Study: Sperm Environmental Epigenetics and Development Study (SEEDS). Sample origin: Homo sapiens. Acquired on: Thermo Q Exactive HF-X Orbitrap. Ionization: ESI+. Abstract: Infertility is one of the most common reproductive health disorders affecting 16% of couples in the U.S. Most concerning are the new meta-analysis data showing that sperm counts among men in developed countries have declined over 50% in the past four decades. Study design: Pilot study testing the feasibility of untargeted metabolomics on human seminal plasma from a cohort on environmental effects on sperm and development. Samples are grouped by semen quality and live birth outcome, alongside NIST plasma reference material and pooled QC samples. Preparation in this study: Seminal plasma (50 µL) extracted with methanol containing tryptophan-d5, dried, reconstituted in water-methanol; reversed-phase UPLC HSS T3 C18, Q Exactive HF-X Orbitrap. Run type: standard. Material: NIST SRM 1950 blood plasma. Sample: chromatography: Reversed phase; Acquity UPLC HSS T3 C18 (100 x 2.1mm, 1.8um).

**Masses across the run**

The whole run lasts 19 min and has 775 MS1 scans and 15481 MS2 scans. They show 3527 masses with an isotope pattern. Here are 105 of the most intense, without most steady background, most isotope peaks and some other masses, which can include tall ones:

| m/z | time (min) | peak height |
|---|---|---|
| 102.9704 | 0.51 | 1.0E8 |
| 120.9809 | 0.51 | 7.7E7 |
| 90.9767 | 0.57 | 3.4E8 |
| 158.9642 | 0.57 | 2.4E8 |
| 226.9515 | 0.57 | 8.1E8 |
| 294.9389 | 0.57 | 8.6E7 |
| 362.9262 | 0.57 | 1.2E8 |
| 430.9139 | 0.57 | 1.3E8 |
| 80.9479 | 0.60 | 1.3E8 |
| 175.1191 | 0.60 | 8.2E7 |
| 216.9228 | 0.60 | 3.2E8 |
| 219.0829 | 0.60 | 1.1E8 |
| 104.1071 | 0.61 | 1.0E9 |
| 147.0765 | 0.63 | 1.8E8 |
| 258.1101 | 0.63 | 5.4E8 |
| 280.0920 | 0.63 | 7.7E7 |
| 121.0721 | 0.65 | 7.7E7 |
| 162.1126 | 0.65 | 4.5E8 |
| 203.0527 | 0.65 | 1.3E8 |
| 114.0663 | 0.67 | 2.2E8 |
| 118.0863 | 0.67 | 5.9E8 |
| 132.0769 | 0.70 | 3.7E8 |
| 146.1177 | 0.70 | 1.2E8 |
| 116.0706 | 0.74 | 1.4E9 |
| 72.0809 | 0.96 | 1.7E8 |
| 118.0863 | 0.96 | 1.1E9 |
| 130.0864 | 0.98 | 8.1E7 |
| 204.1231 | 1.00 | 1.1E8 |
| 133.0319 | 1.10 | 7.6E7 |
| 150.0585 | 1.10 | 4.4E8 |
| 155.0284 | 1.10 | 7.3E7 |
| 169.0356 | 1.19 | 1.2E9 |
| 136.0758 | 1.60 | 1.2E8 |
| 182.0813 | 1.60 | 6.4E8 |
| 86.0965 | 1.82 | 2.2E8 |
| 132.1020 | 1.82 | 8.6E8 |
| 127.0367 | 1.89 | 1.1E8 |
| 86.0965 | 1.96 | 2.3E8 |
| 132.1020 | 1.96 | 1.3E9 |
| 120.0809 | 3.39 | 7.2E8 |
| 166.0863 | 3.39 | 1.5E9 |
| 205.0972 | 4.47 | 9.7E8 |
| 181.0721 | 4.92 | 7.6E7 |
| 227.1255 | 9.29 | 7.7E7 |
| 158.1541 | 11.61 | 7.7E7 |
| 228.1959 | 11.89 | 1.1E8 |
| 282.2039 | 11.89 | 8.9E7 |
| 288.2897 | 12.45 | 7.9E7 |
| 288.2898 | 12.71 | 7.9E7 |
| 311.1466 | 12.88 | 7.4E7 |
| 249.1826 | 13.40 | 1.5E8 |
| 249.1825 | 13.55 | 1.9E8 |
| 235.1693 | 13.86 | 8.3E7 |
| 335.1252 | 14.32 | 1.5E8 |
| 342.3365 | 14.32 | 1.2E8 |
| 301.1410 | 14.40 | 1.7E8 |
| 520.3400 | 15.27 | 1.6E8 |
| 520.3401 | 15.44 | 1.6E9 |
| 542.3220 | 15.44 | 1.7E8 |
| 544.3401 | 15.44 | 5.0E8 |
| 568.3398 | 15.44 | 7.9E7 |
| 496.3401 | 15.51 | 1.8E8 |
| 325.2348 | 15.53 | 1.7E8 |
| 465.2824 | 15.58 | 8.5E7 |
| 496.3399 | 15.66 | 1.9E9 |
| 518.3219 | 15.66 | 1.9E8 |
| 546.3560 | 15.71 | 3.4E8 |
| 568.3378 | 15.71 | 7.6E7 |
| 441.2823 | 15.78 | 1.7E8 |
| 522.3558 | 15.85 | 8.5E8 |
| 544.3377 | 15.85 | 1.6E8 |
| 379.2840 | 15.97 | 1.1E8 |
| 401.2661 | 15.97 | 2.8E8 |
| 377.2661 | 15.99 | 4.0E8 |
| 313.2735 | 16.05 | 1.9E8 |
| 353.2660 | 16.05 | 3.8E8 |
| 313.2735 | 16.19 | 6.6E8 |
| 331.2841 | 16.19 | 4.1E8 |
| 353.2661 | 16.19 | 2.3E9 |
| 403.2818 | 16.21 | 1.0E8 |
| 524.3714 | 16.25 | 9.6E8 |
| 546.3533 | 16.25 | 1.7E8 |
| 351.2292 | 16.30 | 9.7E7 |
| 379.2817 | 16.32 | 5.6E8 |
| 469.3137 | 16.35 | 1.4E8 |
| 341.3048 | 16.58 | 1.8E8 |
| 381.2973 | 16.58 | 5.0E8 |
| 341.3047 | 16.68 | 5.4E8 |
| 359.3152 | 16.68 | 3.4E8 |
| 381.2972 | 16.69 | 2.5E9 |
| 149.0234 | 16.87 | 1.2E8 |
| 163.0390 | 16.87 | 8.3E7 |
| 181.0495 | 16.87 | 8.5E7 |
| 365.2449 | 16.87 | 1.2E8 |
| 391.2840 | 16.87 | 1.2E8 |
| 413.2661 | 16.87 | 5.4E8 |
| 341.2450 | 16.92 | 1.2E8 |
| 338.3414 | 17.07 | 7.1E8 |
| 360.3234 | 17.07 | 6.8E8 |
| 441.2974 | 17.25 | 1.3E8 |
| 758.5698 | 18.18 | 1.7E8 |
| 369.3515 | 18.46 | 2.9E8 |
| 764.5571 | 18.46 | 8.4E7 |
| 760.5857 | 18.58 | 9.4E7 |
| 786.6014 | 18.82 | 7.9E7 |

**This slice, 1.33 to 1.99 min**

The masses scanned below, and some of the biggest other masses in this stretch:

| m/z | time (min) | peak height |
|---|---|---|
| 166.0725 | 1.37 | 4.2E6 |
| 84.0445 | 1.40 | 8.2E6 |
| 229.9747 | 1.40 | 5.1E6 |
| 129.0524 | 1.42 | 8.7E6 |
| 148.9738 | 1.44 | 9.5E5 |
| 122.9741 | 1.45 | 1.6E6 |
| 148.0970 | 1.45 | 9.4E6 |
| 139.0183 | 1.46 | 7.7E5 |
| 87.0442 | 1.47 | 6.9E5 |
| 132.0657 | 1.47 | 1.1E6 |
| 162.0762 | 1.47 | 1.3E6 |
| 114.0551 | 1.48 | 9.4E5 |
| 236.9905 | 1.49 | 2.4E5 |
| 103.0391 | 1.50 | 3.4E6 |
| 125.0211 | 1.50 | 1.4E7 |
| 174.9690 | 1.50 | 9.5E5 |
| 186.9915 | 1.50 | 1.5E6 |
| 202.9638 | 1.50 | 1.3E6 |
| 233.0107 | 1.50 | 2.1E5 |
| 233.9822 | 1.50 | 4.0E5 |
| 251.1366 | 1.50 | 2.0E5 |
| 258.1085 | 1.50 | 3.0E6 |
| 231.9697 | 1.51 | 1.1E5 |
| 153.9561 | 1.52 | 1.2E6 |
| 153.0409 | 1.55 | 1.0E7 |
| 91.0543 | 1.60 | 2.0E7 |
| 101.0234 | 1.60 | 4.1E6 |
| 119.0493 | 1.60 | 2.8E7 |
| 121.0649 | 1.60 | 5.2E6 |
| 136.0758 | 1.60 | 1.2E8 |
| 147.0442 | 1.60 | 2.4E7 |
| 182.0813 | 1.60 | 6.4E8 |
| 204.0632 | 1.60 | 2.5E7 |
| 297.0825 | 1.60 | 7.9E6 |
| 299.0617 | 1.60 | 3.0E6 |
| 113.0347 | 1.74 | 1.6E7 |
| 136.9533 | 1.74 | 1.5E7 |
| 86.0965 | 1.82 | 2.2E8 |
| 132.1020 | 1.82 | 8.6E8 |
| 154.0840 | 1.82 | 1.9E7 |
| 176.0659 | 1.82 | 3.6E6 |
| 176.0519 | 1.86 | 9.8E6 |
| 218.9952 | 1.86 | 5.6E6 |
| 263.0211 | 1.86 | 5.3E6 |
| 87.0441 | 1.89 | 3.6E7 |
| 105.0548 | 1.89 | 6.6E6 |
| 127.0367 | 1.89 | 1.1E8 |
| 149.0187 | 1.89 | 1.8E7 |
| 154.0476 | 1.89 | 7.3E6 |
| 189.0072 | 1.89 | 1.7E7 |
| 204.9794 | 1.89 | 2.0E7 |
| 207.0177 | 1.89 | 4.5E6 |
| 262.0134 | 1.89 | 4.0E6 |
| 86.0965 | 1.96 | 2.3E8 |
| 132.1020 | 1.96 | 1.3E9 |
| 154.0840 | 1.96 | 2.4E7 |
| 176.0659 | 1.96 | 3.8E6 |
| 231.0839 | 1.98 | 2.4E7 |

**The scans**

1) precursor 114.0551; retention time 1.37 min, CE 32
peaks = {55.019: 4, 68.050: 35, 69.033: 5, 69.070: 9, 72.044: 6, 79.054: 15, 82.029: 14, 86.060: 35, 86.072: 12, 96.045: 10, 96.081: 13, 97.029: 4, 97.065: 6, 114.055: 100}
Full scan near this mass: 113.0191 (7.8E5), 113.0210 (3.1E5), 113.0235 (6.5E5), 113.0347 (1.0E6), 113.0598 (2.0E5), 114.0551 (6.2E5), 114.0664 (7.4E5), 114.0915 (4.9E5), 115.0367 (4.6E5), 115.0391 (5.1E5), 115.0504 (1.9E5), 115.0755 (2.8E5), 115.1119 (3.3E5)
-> Likely formula C5H7NO2 ([M+H]+, ion C5H8NO2+). (p = 0.96).
Possible structures for C5H7NO2 [M+H]+ (probability):
N-Methylsuccinimide, CN1C(=O)CCC1=O 0.12
none of these 0.88
Peak formulas, by exact mass:
m/z 114.055 C5H8NO2+ (precursor)
m/z 97.029 C5H5O2+ (NH3 lost)
m/z 96.045 C5H6NO+ (H2O lost)
m/z 86.060 C4H8NO+ (CO lost)
m/z 82.029 C4H4NO+ (CH4O lost)
m/z 72.044 C3H6NO+ (C2H2O lost)
m/z 69.033 C4H5O+ (CH3NO lost)
m/z 68.050 C4H6N+ (CH2O2 lost)

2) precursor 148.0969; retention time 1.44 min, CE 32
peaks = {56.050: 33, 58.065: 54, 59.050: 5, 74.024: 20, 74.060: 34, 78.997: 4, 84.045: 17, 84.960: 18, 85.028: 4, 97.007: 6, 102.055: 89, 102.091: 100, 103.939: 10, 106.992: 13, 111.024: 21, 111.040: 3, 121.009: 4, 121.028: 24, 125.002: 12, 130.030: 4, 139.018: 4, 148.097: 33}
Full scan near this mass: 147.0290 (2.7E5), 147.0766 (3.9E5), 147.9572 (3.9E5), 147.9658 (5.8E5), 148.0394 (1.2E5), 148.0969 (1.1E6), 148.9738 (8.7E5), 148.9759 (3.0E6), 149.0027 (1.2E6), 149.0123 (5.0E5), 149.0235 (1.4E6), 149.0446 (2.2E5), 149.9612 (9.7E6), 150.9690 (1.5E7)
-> Composition C6H14NO3+; not identified further. (p = 1.00). Likely class: Carboxylic acids and derivatives.
Peak formulas, by exact mass:
m/z 148.097 C6H14NO3+ (precursor)
m/z 102.091 C5H12NO+ (CH2O2 lost)
m/z 102.055 C4H8NO2+ (C2H6O lost)
m/z 84.045 C4H6NO+
m/z 74.060 C3H8NO+ (C3H6O2 lost)
m/z 74.024 C2H4NO2+ (C4H10O lost)
m/z 59.050 C3H7O+ (C3H7NO2 lost)
m/z 58.065 C3H8N+ (C3H6O3 lost)
m/z 56.050 C3H6N+ (C3H8O3 lost)

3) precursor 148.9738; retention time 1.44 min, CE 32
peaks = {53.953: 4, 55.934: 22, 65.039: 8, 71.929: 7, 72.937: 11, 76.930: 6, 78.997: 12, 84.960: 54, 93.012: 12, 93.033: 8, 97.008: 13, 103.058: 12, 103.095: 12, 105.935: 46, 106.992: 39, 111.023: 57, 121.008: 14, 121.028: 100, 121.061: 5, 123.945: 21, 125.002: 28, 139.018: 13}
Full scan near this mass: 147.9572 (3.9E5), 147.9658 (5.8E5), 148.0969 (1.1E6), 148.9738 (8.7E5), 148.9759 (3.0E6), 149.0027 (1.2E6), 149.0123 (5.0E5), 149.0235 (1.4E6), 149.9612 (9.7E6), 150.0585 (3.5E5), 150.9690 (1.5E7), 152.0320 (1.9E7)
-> No confident formula. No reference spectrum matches. The spectrum may be mixed.

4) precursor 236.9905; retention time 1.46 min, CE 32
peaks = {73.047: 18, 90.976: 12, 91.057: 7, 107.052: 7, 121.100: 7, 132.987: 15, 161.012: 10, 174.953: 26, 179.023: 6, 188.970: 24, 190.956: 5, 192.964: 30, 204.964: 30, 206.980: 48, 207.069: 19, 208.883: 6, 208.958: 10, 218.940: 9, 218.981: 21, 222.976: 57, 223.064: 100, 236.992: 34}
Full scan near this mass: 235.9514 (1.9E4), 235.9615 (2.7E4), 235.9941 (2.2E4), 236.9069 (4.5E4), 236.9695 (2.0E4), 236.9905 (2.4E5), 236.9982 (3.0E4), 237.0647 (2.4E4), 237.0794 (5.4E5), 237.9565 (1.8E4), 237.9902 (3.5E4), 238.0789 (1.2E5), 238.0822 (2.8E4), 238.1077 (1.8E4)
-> Reads as inorganic or metal-containing ion. (p = 0.80) The spectrum may be mixed.

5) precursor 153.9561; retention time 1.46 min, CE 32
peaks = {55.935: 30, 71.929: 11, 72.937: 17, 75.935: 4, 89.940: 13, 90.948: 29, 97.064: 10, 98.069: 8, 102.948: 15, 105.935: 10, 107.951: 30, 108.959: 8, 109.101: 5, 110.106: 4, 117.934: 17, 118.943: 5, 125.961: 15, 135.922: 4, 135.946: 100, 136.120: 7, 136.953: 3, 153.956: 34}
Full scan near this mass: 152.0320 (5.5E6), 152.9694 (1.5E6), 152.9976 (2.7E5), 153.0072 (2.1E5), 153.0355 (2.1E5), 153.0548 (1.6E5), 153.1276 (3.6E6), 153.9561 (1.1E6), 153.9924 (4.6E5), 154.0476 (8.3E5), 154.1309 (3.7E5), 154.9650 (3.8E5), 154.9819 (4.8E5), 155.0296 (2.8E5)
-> Reads as inorganic or metal-containing ion. (p = 0.80) The spectrum may be mixed.

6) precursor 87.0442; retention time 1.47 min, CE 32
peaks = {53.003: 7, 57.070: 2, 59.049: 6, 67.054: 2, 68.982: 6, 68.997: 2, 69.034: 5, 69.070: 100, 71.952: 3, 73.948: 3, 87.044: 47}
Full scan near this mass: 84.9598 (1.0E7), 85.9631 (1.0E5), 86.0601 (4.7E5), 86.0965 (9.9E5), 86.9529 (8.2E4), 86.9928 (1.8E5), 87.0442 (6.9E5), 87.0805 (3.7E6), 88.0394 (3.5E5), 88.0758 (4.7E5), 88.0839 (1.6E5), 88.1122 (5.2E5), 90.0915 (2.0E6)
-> Composition C4H7O2+; not identified further. Possibly formed in the source. Much of the strong signal is not assigned to this ion. The spectrum may be mixed.

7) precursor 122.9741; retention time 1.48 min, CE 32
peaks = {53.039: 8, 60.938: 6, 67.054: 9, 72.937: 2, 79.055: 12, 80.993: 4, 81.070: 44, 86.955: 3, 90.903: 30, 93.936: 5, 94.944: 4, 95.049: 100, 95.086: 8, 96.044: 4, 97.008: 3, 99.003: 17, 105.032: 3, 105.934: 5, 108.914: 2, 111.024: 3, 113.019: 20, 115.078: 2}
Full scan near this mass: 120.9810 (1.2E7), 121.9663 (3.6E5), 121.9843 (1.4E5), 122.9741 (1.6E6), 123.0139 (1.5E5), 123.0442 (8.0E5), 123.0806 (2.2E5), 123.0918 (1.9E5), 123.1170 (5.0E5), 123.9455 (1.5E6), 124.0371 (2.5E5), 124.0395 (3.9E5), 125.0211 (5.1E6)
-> No confident formula. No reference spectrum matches. The spectrum may be mixed.

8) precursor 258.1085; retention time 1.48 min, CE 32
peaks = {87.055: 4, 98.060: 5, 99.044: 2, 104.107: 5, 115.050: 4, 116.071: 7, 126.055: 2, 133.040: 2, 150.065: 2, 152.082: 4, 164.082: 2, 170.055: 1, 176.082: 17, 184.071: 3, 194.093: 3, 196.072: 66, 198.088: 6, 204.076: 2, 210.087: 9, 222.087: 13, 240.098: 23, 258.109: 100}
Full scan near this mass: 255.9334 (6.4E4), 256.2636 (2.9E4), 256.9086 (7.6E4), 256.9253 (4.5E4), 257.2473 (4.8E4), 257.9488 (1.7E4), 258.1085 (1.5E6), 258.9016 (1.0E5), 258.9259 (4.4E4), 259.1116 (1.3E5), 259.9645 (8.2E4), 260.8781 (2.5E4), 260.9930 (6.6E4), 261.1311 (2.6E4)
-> Likely formula C10H15N3O5 ([M+H]+, ion C10H16N3O5+). (p = 0.90).
Peak formulas, by exact mass:
m/z 258.109 C10H16N3O5+ (precursor)
m/z 240.098 C10H14N3O4+ (H2O lost)
m/z 222.087 C10H12N3O3+ (2 H2O lost)
m/z 210.087 C9H12N3O3+ (CH4O2 lost)
m/z 198.088 C8H12N3O3+ (C2H4O2 lost)
m/z 196.072 C8H10N3O3+ (C2H6O2 lost)
m/z 176.082 C9H10N3O+
m/z 152.082 C7H10N3O+
m/z 116.071 C5H10NO2+
m/z 115.050 C4H7N2O2+
m/z 98.060 C5H8NO+
m/z 87.055 C3H7N2O+

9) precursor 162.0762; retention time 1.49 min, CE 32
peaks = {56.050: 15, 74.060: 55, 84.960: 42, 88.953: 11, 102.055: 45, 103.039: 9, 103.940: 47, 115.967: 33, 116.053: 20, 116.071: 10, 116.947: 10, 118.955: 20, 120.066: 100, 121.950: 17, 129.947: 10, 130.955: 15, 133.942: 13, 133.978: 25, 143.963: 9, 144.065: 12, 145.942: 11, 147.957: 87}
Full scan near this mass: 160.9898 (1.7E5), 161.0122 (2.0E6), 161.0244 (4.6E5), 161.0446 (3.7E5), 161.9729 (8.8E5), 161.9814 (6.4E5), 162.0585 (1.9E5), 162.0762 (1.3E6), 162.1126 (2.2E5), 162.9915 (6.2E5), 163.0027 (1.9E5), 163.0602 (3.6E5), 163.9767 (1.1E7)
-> Likely formula C6H11NO4 ([M+H]+, ion C6H12NO4+). Much of the strong signal is not assigned to this ion. The spectrum may be mixed.

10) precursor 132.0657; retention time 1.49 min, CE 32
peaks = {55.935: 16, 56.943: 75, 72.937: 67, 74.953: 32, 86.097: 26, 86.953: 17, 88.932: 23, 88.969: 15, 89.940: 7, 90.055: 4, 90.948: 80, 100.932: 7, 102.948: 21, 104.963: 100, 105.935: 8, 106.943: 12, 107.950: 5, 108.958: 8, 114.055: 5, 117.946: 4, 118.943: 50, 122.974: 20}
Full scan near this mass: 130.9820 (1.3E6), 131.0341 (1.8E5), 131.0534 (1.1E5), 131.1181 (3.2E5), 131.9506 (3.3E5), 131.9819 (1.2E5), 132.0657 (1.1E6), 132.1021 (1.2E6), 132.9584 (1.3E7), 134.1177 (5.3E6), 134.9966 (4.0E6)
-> Reads as inorganic or metal-containing ion. (p = 0.80) The spectrum may be mixed.

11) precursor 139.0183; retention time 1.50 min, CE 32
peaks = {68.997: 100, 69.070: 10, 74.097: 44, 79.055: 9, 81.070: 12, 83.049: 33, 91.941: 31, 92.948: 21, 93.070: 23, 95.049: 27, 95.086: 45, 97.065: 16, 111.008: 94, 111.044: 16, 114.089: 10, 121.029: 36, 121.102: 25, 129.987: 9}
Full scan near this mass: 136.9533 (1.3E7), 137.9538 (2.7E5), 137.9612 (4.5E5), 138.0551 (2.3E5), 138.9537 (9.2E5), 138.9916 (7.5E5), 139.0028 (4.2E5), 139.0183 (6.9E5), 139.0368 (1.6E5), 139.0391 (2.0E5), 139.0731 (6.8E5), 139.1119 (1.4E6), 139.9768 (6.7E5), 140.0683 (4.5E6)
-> No confident formula. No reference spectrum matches. The spectrum may be mixed.

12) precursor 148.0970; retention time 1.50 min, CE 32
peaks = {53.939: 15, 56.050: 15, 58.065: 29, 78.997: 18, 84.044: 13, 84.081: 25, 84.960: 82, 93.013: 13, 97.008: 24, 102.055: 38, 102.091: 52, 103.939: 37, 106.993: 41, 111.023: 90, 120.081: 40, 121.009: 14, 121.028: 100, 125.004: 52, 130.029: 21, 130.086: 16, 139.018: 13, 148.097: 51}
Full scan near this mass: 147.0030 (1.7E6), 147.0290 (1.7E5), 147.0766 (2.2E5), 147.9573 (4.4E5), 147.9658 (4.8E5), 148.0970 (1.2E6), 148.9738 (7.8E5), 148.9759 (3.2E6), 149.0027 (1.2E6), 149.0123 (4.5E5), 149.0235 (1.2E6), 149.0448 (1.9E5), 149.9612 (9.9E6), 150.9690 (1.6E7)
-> Best ion formula, uncertain: C6H14NO3+. Much of the strong signal is not assigned to this ion. The spectrum may be mixed.

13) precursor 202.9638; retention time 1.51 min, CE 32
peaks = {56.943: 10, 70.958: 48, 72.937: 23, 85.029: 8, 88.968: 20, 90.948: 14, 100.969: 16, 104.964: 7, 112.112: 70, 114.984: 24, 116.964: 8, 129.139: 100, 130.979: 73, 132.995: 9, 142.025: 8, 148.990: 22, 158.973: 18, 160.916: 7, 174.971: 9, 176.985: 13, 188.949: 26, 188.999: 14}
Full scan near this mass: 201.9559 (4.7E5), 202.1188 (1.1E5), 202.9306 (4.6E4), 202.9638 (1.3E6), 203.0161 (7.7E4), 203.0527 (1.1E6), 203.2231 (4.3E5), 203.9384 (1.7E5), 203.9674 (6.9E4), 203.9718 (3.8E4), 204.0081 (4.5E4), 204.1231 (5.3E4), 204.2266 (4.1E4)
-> Reads as inorganic or metal-containing ion. (p = 0.80) The spectrum may be mixed.

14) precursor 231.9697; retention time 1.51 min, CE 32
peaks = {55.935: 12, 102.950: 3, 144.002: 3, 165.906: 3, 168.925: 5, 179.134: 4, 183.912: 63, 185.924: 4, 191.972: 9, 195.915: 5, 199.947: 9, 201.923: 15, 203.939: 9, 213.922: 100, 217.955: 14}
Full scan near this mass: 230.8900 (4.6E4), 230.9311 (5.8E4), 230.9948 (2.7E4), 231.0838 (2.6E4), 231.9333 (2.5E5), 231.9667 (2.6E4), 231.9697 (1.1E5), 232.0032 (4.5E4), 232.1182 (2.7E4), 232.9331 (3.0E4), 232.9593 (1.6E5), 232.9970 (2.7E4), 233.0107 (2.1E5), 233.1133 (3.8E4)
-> Reads as inorganic or metal-containing ion. (p = 0.80) The spectrum may be mixed.

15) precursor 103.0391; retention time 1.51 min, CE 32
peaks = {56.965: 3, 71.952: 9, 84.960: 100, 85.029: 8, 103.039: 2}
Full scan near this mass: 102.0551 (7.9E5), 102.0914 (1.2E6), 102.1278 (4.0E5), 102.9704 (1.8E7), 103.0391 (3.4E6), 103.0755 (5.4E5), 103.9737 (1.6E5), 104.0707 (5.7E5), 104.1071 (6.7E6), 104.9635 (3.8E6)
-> Likely formula C4H6O3 ([M+H]+, ion C4H7O3+). Much of the strong signal is not assigned to this ion. The spectrum may be mixed.

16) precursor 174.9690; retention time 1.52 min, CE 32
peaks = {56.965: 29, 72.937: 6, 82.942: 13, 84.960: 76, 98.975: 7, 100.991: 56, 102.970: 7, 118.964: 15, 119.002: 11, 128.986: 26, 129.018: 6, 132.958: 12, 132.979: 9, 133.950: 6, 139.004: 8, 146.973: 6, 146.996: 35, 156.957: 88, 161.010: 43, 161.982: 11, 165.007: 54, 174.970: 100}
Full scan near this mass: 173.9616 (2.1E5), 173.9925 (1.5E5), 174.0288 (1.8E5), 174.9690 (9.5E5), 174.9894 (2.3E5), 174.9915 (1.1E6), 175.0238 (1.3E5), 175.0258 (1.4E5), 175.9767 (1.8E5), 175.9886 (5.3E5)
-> No confident formula. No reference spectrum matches. The spectrum may be mixed.

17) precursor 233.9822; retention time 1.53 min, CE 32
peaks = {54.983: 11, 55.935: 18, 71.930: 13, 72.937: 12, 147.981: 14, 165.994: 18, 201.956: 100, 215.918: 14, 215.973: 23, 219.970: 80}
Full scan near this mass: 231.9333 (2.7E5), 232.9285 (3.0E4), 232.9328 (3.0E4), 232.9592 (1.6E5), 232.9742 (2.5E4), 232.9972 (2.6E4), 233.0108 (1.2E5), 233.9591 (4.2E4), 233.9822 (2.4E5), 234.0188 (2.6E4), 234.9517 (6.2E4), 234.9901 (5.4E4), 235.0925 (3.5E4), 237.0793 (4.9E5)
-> Reads as inorganic or metal-containing ion. (p = 0.80)

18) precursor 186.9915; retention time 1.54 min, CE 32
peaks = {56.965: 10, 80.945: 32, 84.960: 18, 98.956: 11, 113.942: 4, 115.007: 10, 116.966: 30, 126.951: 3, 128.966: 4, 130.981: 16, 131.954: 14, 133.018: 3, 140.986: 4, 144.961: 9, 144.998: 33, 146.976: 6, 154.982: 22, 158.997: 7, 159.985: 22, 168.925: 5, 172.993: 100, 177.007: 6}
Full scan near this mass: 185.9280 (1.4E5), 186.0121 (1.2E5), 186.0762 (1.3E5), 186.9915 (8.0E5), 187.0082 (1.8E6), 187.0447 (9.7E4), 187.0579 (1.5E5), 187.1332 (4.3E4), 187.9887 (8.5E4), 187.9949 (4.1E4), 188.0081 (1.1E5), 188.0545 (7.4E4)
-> Reads as inorganic or metal-containing ion. (p = 0.80) The spectrum may be mixed.

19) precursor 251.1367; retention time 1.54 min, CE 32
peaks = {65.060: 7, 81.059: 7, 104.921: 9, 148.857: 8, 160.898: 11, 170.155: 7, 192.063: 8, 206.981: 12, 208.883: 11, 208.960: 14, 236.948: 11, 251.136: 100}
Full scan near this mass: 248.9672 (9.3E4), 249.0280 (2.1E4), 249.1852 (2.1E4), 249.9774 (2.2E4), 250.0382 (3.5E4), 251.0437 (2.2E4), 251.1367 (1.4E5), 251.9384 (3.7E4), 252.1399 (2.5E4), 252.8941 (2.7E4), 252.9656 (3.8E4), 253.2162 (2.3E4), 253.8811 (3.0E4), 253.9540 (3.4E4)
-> Composition C11H20N2NaO3+; not identified further. Another ion of the same compound would help confirm this.

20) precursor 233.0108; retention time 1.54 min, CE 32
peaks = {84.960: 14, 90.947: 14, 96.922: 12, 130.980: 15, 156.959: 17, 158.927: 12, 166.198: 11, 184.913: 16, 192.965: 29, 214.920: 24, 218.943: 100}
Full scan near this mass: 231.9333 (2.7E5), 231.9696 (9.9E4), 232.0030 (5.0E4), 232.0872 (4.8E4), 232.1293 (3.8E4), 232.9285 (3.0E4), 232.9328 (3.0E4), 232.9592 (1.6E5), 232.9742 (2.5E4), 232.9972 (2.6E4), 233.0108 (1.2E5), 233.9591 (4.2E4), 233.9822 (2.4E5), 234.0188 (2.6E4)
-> Reads as inorganic or metal-containing ion. (p = 0.65) The spectrum may be mixed.

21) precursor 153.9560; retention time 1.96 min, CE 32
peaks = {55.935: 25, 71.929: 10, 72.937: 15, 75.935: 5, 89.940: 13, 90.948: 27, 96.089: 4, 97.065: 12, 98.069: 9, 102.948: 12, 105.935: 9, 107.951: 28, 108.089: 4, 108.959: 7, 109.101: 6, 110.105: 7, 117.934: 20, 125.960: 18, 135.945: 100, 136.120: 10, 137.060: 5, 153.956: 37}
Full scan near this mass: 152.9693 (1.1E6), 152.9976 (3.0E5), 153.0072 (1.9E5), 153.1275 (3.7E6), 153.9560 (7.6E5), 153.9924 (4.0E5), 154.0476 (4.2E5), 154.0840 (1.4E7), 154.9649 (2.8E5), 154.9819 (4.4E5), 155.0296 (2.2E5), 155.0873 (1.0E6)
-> Reads as inorganic or metal-containing ion. (p = 0.80) The spectrum may be mixed.

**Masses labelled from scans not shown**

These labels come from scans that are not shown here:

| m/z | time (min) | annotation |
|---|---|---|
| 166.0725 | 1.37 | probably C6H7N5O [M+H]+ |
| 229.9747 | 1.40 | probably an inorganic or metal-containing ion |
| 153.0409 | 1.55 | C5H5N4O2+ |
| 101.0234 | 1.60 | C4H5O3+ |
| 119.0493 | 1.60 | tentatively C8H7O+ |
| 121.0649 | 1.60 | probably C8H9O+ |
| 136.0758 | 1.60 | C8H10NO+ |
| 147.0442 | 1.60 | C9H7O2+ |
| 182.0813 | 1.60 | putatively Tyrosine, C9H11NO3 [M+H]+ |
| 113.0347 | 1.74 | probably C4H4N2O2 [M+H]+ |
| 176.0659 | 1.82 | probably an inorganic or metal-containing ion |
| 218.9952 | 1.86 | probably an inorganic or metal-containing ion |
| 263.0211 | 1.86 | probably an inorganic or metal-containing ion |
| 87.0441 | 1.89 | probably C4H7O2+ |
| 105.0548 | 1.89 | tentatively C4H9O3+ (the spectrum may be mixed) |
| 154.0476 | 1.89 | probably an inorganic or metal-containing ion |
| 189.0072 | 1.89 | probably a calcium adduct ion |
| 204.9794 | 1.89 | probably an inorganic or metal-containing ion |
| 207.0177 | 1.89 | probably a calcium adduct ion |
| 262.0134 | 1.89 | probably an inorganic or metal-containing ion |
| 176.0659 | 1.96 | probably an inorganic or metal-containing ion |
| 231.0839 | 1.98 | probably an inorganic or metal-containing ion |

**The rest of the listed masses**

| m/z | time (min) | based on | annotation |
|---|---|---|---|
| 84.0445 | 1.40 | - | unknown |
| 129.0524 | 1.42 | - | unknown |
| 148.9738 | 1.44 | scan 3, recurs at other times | unknown (perhaps background, or a peak's tail) |
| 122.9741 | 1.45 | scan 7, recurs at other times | unknown (perhaps background, or a peak's tail) |
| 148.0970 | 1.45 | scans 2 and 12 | C6H14NO3+ |
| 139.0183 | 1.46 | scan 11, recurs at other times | unknown (perhaps background, or a peak's tail) |
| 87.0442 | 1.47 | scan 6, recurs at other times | probably C4H7O2+ (the spectrum may be mixed) (perhaps background, or a peak's tail) |
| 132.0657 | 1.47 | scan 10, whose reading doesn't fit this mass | unknown |
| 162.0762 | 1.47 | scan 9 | probably C6H11NO4 [M+H]+ (the spectrum may be mixed) |
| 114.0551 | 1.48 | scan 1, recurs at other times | probably C5H7NO2 [M+H]+ (perhaps background, or a peak's tail) |
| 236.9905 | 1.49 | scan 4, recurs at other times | probably an inorganic or metal-containing ion (perhaps background, or a peak's tail) |
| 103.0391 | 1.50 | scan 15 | probably C4H6O3 [M+H]+ (the spectrum may be mixed) |
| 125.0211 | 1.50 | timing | probably [M+Na]+ of the molecule that gives 103.0391 (C4H6O3) |
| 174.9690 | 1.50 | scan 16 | unknown |
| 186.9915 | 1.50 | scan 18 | probably an inorganic or metal-containing ion |
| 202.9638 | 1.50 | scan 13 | probably an inorganic or metal-containing ion |
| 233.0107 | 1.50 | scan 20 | probably an inorganic or metal-containing ion |
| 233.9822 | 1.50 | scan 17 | probably an inorganic or metal-containing ion |
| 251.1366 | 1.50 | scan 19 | probably C11H20N2NaO3+ |
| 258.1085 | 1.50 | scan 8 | probably C10H15N3O5 [M+H]+ |
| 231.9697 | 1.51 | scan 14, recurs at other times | probably an inorganic or metal-containing ion (perhaps background, or a peak's tail) |
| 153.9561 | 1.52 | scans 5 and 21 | probably an inorganic or metal-containing ion |
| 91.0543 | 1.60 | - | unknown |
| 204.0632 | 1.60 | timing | probably [M+Na]+ of the molecule that gives 182.0813 (putatively Tyrosine) |
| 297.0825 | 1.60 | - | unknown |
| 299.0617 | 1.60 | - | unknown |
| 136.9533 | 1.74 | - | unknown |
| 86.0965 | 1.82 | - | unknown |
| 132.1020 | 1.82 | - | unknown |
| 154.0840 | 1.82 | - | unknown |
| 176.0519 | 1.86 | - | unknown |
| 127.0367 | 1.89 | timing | probably [M+Na]+ of the molecule that gives 105.0548 (tentatively C4H8O3) |
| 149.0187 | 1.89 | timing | probably [M+2Na-H]+ of the molecule that gives 105.0548 (tentatively C4H8O3) |
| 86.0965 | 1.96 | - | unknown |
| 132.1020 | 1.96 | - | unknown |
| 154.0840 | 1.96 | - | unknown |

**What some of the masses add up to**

- At 1.50 min, 2 masses probably come from one molecule, C4H6O3: 103.0391 [M+H]+ and 125.0211 [M+Na]+.
- At 1.60 min, 2 masses probably come from one molecule, putatively Tyrosine (C9H11NO3): 182.0813 [M+H]+ and 204.0632 [M+Na]+.
- At 1.89 min, 3 masses probably come from one molecule, C4H8O3: 105.0548 [M+H]+, 127.0367 [M+Na]+ and 149.0187 [M+2Na-H]+.